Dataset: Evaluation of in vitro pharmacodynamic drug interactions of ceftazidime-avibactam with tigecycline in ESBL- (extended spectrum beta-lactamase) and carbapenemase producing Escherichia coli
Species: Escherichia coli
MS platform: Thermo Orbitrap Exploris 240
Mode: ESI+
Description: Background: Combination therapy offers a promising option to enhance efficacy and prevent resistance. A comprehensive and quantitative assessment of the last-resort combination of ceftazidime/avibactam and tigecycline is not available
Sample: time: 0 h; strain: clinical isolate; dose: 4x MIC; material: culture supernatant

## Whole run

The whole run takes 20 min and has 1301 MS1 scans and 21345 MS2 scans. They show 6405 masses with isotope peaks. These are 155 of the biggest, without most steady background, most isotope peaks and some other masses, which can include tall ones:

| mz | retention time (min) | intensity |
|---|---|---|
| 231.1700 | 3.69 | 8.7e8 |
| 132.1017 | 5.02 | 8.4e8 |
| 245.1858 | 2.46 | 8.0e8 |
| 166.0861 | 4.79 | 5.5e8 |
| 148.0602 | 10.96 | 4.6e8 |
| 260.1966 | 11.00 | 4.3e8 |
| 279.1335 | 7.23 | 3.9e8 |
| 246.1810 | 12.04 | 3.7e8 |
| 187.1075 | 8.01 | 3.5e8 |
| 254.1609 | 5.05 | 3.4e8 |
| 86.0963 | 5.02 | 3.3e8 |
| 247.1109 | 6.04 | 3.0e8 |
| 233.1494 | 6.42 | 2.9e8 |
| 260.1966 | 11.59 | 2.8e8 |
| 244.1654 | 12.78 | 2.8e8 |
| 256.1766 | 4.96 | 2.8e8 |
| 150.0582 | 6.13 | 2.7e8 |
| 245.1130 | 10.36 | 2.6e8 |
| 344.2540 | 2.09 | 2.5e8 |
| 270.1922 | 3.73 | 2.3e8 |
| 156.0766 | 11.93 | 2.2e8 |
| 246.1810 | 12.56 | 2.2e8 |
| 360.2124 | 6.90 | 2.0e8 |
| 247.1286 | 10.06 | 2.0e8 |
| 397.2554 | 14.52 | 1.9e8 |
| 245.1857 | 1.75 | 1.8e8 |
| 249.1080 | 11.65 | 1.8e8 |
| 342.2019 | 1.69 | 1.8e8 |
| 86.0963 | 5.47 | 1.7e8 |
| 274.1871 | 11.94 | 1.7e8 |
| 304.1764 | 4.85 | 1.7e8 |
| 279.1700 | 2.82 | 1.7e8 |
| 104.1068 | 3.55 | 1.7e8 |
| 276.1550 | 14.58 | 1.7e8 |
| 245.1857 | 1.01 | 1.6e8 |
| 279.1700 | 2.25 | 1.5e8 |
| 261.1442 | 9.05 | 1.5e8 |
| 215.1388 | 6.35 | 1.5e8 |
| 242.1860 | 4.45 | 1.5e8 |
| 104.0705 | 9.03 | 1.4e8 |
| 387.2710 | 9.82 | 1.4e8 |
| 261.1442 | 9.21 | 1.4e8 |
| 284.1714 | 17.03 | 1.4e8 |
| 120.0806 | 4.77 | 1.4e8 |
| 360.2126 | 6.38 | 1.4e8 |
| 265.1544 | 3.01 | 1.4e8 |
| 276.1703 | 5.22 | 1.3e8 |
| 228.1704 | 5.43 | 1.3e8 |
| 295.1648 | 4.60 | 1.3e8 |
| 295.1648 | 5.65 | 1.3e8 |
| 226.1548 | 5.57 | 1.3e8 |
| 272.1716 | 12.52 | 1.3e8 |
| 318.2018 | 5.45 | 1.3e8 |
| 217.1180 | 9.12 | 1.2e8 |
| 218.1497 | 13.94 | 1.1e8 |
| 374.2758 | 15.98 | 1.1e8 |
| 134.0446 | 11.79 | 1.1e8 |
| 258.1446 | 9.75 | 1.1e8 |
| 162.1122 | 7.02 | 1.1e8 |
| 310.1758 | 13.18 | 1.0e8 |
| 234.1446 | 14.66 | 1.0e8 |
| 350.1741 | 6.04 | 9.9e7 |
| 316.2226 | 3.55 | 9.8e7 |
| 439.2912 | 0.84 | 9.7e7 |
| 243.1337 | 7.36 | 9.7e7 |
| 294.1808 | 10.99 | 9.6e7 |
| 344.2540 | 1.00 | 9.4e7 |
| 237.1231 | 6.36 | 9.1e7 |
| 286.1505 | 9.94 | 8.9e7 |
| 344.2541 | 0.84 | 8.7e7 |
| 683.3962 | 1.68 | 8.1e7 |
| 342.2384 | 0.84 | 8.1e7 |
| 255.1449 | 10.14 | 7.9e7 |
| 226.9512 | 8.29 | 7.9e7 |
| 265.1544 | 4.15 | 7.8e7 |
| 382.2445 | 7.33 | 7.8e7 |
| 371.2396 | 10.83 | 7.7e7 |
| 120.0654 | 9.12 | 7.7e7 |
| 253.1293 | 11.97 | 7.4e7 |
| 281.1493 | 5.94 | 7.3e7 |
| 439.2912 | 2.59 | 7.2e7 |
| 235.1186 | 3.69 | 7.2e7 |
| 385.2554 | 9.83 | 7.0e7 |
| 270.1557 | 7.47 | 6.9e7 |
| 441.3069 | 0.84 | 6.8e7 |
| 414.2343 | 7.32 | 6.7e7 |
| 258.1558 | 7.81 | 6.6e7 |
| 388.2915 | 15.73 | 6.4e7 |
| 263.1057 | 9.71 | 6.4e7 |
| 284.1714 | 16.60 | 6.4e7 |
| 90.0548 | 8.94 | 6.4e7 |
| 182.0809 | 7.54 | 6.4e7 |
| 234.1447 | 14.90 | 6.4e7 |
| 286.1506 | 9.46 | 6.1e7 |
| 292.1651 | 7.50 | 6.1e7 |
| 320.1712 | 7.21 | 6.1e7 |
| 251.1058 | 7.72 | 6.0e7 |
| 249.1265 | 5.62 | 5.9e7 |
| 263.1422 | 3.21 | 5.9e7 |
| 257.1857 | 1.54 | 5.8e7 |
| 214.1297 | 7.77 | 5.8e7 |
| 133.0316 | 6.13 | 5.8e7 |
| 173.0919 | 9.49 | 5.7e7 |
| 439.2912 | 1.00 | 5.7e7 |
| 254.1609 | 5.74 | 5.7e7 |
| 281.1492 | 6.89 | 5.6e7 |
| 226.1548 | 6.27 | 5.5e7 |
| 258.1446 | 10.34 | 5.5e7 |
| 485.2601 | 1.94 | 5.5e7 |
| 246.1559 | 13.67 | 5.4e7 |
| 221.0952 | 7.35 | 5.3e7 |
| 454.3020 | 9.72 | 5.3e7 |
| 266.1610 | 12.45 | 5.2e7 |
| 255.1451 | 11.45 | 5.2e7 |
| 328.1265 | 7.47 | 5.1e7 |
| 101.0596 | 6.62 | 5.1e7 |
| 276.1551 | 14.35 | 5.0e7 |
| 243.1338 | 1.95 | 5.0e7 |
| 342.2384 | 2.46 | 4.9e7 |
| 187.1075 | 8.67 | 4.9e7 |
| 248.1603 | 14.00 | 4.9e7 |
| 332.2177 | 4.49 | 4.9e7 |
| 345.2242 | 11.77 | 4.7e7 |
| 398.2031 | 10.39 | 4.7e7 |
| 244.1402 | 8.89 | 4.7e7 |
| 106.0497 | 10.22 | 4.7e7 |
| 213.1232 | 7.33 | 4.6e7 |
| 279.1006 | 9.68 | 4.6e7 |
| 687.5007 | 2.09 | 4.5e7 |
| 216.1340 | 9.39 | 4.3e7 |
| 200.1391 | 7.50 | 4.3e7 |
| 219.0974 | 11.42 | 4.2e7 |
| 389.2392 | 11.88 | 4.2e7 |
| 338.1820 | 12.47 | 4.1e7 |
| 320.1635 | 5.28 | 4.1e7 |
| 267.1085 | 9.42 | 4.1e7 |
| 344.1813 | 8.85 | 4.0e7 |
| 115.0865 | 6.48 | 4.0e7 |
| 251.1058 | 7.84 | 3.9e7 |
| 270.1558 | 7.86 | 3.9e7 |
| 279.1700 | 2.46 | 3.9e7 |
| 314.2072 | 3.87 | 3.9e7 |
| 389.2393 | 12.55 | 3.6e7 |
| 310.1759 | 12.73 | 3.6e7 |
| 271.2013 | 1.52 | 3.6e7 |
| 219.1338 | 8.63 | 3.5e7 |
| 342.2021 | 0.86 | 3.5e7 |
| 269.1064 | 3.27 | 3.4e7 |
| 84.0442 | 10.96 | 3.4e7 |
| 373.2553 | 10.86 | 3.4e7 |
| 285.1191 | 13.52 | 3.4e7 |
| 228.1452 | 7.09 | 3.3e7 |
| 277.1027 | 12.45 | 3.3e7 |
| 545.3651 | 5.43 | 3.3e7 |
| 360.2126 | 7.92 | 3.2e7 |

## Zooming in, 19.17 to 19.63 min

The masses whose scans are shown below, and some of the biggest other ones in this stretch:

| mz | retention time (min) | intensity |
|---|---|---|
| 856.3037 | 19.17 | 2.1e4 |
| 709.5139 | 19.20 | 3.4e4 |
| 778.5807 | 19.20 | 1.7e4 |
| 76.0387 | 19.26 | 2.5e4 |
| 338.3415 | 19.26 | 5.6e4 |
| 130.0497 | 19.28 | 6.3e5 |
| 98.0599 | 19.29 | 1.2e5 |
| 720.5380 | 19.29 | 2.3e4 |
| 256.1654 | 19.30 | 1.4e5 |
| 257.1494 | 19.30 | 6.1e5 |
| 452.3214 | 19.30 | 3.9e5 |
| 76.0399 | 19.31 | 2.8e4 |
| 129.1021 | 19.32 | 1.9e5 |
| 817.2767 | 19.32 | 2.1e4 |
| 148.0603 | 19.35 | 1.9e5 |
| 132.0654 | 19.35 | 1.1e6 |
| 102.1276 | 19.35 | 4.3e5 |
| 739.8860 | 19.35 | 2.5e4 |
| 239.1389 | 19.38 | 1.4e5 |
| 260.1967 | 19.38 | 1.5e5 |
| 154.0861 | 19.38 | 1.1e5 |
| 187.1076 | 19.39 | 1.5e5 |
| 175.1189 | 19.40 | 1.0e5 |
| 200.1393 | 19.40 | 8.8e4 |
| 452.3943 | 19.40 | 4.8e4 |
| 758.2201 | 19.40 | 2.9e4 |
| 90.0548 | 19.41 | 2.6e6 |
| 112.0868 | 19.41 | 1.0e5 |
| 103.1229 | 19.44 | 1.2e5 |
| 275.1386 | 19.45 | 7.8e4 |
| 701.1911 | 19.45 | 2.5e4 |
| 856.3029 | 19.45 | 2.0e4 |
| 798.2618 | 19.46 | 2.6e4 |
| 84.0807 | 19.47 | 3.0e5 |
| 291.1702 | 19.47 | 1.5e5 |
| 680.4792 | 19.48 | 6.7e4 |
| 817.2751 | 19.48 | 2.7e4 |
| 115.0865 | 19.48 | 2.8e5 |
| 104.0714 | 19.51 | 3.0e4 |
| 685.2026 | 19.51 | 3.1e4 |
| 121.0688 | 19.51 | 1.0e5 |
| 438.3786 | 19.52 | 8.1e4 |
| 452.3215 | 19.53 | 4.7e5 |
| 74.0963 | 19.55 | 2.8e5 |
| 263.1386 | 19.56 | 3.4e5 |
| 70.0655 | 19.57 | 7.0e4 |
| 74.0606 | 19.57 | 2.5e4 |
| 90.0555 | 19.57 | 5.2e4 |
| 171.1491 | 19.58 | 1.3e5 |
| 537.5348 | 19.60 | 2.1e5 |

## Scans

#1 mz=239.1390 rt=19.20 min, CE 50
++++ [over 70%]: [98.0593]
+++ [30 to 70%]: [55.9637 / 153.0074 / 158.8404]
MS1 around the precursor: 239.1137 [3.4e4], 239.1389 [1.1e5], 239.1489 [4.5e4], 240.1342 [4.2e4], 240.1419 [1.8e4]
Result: Ion formula C12H19N2O3+; adduct and structure open. A better scan would help confirm this. Some main peaks are unassigned, so the spectrum may be mixed.

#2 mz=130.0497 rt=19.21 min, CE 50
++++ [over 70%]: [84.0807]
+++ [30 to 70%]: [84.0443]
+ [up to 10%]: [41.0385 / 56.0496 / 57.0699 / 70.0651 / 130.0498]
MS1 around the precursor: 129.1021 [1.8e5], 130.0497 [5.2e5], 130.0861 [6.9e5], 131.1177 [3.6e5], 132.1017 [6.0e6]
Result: Neutral losses: CH2O2 to 84.0443. Ion C5H8NO3+, likely [M+H]+ of C5H7NO3; structure open. Some main peaks are unassigned, so the spectrum may be mixed. The spectrum may be mixed.

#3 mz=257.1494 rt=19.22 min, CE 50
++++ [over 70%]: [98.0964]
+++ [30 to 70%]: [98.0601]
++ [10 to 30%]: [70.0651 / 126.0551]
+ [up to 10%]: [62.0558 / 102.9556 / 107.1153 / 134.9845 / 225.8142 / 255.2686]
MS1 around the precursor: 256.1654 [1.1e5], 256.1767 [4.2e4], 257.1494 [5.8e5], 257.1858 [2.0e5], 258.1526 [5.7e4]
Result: Ion C12H21N2O4+, likely [M+H]+ of C12H20N2O4; structure open.
Ranked candidates for C12H20N2O4 [M+H]+: CCC(C)C(NC(=O)CN1CCCC1=O)C(=O)O, p=0.10; CC(C)CC(NC(=O)C1CCCN1C=O)C(=O)O (in silico), p=0.06; CCC(C)C(NC(=O)C1CCCN1C=O)C(=O)O (in silico), p=0.05; CC(C)CC(NC(=O)CN1CCCC1=O)C(=O)O, p=0.03; other, p=0.76

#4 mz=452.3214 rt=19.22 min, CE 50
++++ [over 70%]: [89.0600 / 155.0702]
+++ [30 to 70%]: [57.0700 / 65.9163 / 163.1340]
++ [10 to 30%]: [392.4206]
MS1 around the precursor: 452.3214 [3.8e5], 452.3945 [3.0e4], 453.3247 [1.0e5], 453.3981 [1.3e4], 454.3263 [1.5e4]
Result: [M+NH4]+ of C22H42O8; probably Bis[2-(2-butoxyethoxy)ethyl] hexandioate, CCCCOCCOCCOC(=O)CCCCC(=O)OCCOCCOCCCC or a near isomer.
Ranked candidates for C22H42O8 [M+NH4]+: Bis[2-(2-butoxyethoxy)ethyl] hexandioate, CCCCOCCOCCOC(=O)CCCCC(=O)OCCOCCOCCCC, p=0.40; bis[2-(2-butoxyethoxy)ethyl] 3-methylpentanedioate, CCCCOCCOCCOC(=O)CC(C)CC(=O)OCCOCCOCCCC, p=0.08; bis[2-(2-butoxyethoxy)ethyl] 2,3-dimethylbutanedioate, CCCCOCCOCCOC(=O)C(C)C(C)C(=O)OCCOCCOCCCC, p=0.04; bis[2-(2-butoxyethoxy)ethyl] 2-methylpentanedioate, CCCCOCCOCCOC(=O)CCC(C)C(=O)OCCOCCOCCCC, p=0.03; other, p=0.45

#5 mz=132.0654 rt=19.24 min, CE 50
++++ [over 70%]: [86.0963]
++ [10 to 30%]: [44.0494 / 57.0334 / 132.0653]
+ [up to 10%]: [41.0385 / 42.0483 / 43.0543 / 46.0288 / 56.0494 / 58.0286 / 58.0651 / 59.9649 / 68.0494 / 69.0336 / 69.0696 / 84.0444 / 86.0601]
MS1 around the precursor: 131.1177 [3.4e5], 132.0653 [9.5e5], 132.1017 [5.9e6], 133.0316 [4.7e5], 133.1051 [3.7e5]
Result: Ion formula C5H10NO3+; adduct and structure open. Some main peaks are unassigned, so the spectrum may be mixed. The spectrum may be mixed.

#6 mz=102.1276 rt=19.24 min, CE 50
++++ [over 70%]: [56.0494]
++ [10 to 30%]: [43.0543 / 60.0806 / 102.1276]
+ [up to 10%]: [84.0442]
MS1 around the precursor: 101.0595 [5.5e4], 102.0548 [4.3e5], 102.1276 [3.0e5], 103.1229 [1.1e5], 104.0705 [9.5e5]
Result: Ion C6H16N+, likely [M+H]+ of C6H15N; structure open. The spectrum may be mixed.

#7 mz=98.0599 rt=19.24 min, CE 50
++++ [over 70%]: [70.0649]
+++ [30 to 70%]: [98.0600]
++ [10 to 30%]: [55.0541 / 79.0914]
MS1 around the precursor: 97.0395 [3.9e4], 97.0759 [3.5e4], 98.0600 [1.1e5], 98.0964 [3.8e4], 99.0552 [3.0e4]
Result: Neutral losses: CO to 70.0649, HNCO to 55.0541. Ion C5H8NO+, likely [M+H]+ of C5H7NO; structure open.

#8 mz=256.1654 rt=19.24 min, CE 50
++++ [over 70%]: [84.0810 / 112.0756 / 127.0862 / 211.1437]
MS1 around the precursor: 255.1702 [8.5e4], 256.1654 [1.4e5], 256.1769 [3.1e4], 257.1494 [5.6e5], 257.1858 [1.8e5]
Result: Neutral losses: CH3NO to 211.1437. Best ion formula, uncertain: C12H22N3O3+.

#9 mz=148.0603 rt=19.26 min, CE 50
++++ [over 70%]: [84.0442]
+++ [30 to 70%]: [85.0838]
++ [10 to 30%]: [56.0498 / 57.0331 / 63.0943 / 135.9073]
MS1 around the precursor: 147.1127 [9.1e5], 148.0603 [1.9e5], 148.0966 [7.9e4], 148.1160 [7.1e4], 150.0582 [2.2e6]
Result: Neutral losses: CH2O2 + H2O to 84.0442. Tentatively glutamic acid, NC(CCC(=O)O)C(=O)O (C5H9NO4, [M+H]+). The spectrum may be mixed.
Ranked candidates for C5H9NO4 [M+H]+: glutamic acid, NC(CCC(=O)O)C(=O)O, p=0.61; other, p=0.39

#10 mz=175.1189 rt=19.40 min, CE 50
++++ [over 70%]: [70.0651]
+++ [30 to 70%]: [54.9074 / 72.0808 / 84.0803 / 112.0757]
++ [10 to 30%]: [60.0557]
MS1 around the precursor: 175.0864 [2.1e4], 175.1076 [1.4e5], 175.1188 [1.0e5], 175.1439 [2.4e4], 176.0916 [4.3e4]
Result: Likely Arginine, NC(N)=NCCCC(N)C(=O)O (C6H14N4O2, [M+H]+). The spectrum may be mixed.
Ranked candidates for C6H14N4O2 [M+H]+: Arginine, NC(N)=NCCCC(N)C(=O)O, p=0.74; other, p=0.26

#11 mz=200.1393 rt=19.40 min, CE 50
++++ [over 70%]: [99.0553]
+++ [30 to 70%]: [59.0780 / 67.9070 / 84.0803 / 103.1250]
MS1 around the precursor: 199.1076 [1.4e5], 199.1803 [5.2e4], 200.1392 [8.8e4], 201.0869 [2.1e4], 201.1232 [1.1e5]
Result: Ion formula C9H18N3O2+; adduct and structure open. A better scan would help confirm this.
Ranked candidates for C9H17N3O2 [M+H]+: 3-(4-aminobutyl)-6-methylpiperazine-2,5-dione, CC1NC(=O)C(CCCCN)NC1=O, p=0.18; other, p=0.82

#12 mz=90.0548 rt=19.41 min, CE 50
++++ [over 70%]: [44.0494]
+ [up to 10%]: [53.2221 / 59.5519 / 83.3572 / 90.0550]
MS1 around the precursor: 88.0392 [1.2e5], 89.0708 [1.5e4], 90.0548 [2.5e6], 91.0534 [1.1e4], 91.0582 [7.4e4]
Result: Neutral losses: CH2O2 to 44.0494. Ion C3H8NO2+, likely [M+H]+ of C3H7NO2; structure open. A better scan would help confirm this.
Ranked candidates for C3H7NO2 [M+H]+: Alanine, CC(N)C(=O)O, p=0.31; other, p=0.69

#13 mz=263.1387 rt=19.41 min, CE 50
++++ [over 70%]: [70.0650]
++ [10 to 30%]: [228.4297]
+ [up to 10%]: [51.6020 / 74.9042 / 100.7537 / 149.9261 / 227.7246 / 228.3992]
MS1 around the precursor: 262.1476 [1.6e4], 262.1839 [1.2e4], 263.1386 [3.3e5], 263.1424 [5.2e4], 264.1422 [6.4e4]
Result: Best ion formula, uncertain: C14H19N2O3+.
Ranked candidates for C14H18N2O3 [M+H]+: Prolylyphenylalanine, O=C(O)C(Cc1ccccc1)NC(=O)C1CCCN1, p=0.26; other, p=0.74

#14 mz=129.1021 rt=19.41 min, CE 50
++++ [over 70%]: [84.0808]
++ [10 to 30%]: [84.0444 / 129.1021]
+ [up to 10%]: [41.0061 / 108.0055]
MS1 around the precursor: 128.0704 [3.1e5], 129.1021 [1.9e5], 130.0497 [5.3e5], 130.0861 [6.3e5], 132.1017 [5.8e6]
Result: Neutral losses: CH3NO to 84.0808, C2H7N to 84.0444. Ion C6H13N2O+, likely [M+H]+ of C6H12N2O; structure open.
Ranked candidates for C6H12N2O [M+H]+: NC1CCCCNC1=O, p=0.18; other, p=0.82

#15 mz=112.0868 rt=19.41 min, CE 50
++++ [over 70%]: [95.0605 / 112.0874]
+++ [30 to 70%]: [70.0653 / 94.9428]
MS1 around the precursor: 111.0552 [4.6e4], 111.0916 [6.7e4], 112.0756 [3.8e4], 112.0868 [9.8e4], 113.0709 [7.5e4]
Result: Neutral losses: NH3 to 95.0605. Ion C5H10N3+, likely [M+H]+ of C5H9N3; structure open.
Ranked candidates for C5H9N3 [M+H]+: Betazole, NCCc1ccn[nH]1, p=0.14; other, p=0.86

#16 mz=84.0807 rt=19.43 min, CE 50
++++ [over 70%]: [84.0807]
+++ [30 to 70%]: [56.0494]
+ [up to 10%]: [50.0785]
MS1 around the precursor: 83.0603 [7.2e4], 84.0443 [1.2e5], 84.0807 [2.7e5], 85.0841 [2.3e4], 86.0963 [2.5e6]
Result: Neutral losses: C2H4 to 56.0494. Ion C5H10N+, likely [M+H]+ of C5H9N; structure open. A better scan would help confirm this.
Ranked candidates for C5H9N [M+H]+: Pentanenitrile, CCCCC#N, p=0.13; other, p=0.87

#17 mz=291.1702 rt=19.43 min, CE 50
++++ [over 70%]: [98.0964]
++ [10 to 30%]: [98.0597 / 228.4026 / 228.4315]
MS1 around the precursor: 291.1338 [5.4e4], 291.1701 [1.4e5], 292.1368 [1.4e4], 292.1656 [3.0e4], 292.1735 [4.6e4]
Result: Ion C16H23N2O3+, likely [M+H]+ of C16H22N2O3; structure open. Likely class: Benzene and substituted derivatives.
Ranked candidates for C16H22N2O3 [M+H]+: ethyl piperidinoacetylaminobenzoate, CCOC(=O)c1ccc(NC(=O)CN2CCCCC2)cc1, p=0.42; other, p=0.58

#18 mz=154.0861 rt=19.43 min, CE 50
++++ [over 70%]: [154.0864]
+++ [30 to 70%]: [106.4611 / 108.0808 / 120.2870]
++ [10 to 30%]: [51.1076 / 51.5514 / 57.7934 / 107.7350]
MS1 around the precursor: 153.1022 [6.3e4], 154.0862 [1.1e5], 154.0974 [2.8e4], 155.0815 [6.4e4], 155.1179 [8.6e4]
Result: Neutral losses: CH2O2 to 108.0808. Ion formula C8H12NO2+; adduct and structure open. A better scan would help confirm this. Some main peaks are unassigned, so the spectrum may be mixed.

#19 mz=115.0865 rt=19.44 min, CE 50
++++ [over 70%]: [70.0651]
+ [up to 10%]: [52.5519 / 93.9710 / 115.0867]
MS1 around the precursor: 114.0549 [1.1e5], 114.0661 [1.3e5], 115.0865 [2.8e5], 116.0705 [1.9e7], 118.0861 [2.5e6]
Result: Neutral losses: CH3NO to 70.0651. Ion C5H11N2O+, likely [M+H]+ of C5H10N2O; structure open. Likely class: Carboxylic acids and derivatives. A better scan would help confirm this.
Ranked candidates for C5H10N2O [M+H]+: prolinamide, NC(=O)C1CCCN1, p=0.29; other, p=0.71

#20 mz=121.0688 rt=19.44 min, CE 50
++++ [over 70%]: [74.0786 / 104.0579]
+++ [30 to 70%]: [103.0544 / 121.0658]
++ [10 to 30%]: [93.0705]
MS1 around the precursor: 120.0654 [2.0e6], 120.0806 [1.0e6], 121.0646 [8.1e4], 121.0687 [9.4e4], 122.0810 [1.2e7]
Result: Ion formula C4H10NO3+; adduct and structure open. The selected precursor is its M+1 isotope peak. The spectrum may be mixed.

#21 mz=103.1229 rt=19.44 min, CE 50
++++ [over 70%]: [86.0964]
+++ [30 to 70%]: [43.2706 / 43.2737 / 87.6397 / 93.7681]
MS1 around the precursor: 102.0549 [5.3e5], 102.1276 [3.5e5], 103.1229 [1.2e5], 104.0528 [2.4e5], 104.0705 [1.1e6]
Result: Neutral losses: NH3 to 86.0964. Ion formula C5H15N2+; adduct and structure open. A better scan would help confirm this.

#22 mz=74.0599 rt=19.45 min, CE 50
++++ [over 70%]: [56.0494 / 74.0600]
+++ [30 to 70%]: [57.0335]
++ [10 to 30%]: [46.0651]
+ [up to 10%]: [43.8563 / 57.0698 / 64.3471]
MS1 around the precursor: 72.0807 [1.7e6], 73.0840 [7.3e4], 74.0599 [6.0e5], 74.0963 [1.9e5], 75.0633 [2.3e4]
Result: Neutral losses: NH3 to 57.0335, H2O to 56.0494, CO to 46.0651. Ion C3H8NO+, likely [M+H]+ of C3H7NO; structure open.
Ranked candidates for C3H7NO [M+H]+: Aminoacetone, CC(=O)CN, p=0.39; Propanamide, CCC(N)=O, p=0.09; 2-aminoprop-2-en-1-ol, C=C(N)CO, p=0.03; other, p=0.49

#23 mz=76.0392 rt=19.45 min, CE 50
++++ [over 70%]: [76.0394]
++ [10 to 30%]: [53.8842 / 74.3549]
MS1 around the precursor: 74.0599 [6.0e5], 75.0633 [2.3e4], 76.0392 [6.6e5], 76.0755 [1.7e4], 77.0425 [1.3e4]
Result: Best ion formula, uncertain: C2H6NO2+. A better scan would help confirm this.

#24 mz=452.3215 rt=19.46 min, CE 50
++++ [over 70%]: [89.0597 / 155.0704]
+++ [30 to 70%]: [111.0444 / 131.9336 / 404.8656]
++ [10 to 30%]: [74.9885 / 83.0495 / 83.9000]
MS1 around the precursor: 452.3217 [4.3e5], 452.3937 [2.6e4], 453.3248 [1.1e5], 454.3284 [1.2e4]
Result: [M+NH4]+ of C22H42O8; probably Bis[2-(2-butoxyethoxy)ethyl] hexandioate, CCCCOCCOCCOC(=O)CCCCC(=O)OCCOCCOCCCC or a near isomer.
Ranked candidates for C22H42O8 [M+NH4]+: Bis[2-(2-butoxyethoxy)ethyl] hexandioate, CCCCOCCOCCOC(=O)CCCCC(=O)OCCOCCOCCCC, p=0.29; CCCCCCCCOCCOCCOCCOCCOC(=O)CCCCC(=O)O, p=0.04; bis[2-[2-(2-methylpropoxy)ethoxy]ethyl] hexanedioate, CC(C)COCCOCCOC(=O)CCCCC(=O)OCCOCCOCC(C)C, p=0.03; other, p=0.64

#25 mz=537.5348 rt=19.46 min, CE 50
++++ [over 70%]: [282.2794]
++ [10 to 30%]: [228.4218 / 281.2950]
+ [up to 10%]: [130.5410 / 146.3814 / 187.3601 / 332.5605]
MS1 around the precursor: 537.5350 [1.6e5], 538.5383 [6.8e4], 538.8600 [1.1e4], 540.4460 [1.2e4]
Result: Ion C34H69N2O2+, likely [M+H]+ of C34H68N2O2; structure open.
Ranked candidates for C34H68N2O2 [M+H]+: N-[2-(hexadecanoylamino)ethyl]hexadecanamide, CCCCCCCCCCCCCCCC(=O)NCCNC(=O)CCCCCCCCCCCCCCC, p=0.24; 2-hexyl-N-[2-(2-hexyldecanoylamino)ethyl]decanamide, CCCCCCCCC(CCCCCC)C(=O)NCCNC(=O)C(CCCCCC)CCCCCCCC, p=0.07; other, p=0.69

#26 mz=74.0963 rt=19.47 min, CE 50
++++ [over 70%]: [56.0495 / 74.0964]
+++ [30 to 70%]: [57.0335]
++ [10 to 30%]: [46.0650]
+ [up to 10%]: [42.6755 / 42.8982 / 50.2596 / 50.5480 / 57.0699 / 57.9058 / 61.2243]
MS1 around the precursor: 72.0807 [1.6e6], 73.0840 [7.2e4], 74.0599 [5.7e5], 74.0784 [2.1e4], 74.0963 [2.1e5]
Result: Ion C4H12N+, likely [M+H]+ of C4H11N; structure open. The spectrum may be mixed.

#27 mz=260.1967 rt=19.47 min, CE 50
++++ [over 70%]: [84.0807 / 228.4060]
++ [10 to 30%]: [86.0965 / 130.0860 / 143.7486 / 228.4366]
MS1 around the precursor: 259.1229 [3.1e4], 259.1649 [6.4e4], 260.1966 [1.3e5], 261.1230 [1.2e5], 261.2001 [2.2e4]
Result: Ion C12H26N3O3+, likely [M+H]+ of C12H25N3O3; structure open.
Ranked candidates for C12H25N3O3 [M+H]+: leucyllysine, CC(C)CC(N)C(=O)NC(CCCCN)C(=O)O, p=0.10; 2-amino-6-[(2-amino-4-methylpentanoyl)amino]hexanoic acid, CC(C)CC(N)C(=O)NCCCCC(N)C(=O)O, p=0.05; other, p=0.85

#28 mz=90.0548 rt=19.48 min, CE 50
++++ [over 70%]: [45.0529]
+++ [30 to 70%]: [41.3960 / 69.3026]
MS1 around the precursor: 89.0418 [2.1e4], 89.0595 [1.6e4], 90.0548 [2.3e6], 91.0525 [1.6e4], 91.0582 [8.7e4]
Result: Ion formula C3H8NO2+; adduct and structure open. A better scan would help confirm this. Some main peaks are unassigned, so the spectrum may be mixed.

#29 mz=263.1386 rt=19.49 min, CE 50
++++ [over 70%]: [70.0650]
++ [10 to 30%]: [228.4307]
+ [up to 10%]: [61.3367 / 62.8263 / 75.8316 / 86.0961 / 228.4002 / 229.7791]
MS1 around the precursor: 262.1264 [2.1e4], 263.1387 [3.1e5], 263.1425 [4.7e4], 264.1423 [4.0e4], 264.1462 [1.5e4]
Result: Best ion formula, uncertain: C14H19N2O3+.
Ranked candidates for C14H18N2O3 [M+H]+: Prolylyphenylalanine, O=C(O)C(Cc1ccccc1)NC(=O)C1CCCN1, p=0.29; other, p=0.71

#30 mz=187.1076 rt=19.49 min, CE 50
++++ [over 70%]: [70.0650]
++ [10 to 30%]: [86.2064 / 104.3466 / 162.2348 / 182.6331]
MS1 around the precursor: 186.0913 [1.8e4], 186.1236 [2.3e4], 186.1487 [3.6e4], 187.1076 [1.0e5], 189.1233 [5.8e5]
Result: Ion C8H15N2O3+, likely [M+H]+ of C8H14N2O3; structure open. A better scan would help confirm this.
Ranked candidates for C8H14N2O3 [M+H]+: Alanyl-proline, CC(N)C(=O)N1CCCC1C(=O)O, p=0.31; Methyl prolylglycinate, COC(=O)CNC(=O)C1CCCN1, p=0.04; other, p=0.65

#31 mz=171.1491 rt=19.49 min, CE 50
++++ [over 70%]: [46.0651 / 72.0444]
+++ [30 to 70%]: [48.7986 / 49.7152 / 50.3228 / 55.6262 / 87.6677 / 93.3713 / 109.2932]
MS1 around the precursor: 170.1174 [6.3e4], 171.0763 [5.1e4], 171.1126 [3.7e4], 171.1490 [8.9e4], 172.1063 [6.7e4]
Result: Ion formula C9H19N2O+; adduct and structure open. A better scan would help confirm this. Some main peaks are unassigned, so the spectrum may be mixed. The spectrum may be mixed.

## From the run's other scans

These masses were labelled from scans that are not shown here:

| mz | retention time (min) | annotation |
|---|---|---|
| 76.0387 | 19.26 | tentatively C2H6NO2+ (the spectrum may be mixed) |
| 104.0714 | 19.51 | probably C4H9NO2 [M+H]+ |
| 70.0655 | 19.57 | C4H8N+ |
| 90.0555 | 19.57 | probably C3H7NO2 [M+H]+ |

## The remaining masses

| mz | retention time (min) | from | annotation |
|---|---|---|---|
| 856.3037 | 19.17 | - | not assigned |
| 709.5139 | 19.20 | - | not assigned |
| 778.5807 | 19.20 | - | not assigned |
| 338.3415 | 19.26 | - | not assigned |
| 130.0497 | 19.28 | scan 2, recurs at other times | probably C5H7NO3 [M+H]+ (the spectrum may be mixed) (perhaps background, or a peak's tail) |
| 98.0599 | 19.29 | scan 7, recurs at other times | probably C5H7NO [M+H]+ (perhaps background, or a peak's tail) |
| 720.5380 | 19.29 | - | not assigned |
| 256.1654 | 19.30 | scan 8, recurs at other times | tentatively C12H22N3O3+ (perhaps background, or a peak's tail) |
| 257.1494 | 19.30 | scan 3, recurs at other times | probably C12H20N2O4 [M+H]+ (perhaps background, or a peak's tail) |
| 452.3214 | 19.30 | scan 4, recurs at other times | likely Bis[2-(2-butoxyethoxy)ethyl] hexandioate or an isomer, C22H42O8 [M+NH4]+, usually a lab contaminant (perhaps background, or a peak's tail) |
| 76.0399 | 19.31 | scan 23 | tentatively C2H6NO2+ |
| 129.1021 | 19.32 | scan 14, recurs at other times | probably C6H12N2O [M+H]+ (perhaps background, or a peak's tail) |
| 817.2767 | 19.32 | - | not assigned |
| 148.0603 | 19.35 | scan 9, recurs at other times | tentatively glutamic acid, C5H9NO4 [M+H]+ (the spectrum may be mixed) (perhaps background, or a peak's tail) |
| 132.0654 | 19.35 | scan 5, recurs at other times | probably C5H10NO3+ (the spectrum may be mixed) (perhaps background, or a peak's tail) |
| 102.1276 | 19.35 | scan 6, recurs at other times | probably C6H15N [M+H]+ (the spectrum may be mixed) (perhaps background, or a peak's tail) |
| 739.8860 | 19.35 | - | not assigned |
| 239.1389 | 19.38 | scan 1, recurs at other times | probably C12H19N2O3+ (the spectrum may be mixed) (perhaps background, or a peak's tail) |
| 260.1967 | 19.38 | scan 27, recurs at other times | probably C12H25N3O3 [M+H]+ (perhaps background, or a peak's tail) |
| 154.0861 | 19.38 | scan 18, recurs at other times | probably C8H12NO2+ (the spectrum may be mixed) (perhaps background, or a peak's tail) |
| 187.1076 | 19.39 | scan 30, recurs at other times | probably C8H14N2O3 [M+H]+ (perhaps background, or a peak's tail) |
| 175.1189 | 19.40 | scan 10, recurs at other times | likely Arginine, C6H14N4O2 [M+H]+ (the spectrum may be mixed) (perhaps background, or a peak's tail) |
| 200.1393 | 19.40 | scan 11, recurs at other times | probably C9H18N3O2+ (perhaps background, or a peak's tail) |
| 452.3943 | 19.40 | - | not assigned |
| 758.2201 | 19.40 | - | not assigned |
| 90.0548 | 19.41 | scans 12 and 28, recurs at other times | probably C3H7NO2 [M+H]+ (perhaps background, or a peak's tail) |
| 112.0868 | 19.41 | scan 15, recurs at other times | probably C5H9N3 [M+H]+ (perhaps background, or a peak's tail) |
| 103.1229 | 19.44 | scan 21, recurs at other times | probably C5H15N2+ (perhaps background, or a peak's tail) |
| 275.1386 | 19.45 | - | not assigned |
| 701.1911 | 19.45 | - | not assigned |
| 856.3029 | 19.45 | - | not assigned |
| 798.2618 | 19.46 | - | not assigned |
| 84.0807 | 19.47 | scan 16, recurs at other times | probably C5H9N [M+H]+ (perhaps background, or a peak's tail) |
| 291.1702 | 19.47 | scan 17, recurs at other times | probably C16H22N2O3 [M+H]+ (perhaps background, or a peak's tail) |
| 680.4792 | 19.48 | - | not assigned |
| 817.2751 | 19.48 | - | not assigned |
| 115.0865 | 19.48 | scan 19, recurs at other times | probably C5H10N2O [M+H]+ (perhaps background, or a peak's tail) |
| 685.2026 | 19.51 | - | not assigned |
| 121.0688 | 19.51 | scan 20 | perhaps an isotope peak of C4H10NO3+ |
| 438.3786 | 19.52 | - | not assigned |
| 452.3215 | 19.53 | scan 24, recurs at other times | likely Bis[2-(2-butoxyethoxy)ethyl] hexandioate or an isomer, C22H42O8 [M+NH4]+, usually a lab contaminant (perhaps background, or a peak's tail) |
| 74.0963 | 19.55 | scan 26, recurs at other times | probably C4H11N [M+H]+ (the spectrum may be mixed) (perhaps background, or a peak's tail) |
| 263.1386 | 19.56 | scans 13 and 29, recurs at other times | tentatively C14H19N2O3+ (perhaps background, or a peak's tail) |
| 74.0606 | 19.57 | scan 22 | probably C3H7NO [M+H]+ |
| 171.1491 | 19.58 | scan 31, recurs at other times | probably C9H19N2O+ (the spectrum may be mixed) (perhaps background, or a peak's tail) |
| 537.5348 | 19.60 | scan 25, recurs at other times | probably C34H68N2O2 [M+H]+ (perhaps background, or a peak's tail) |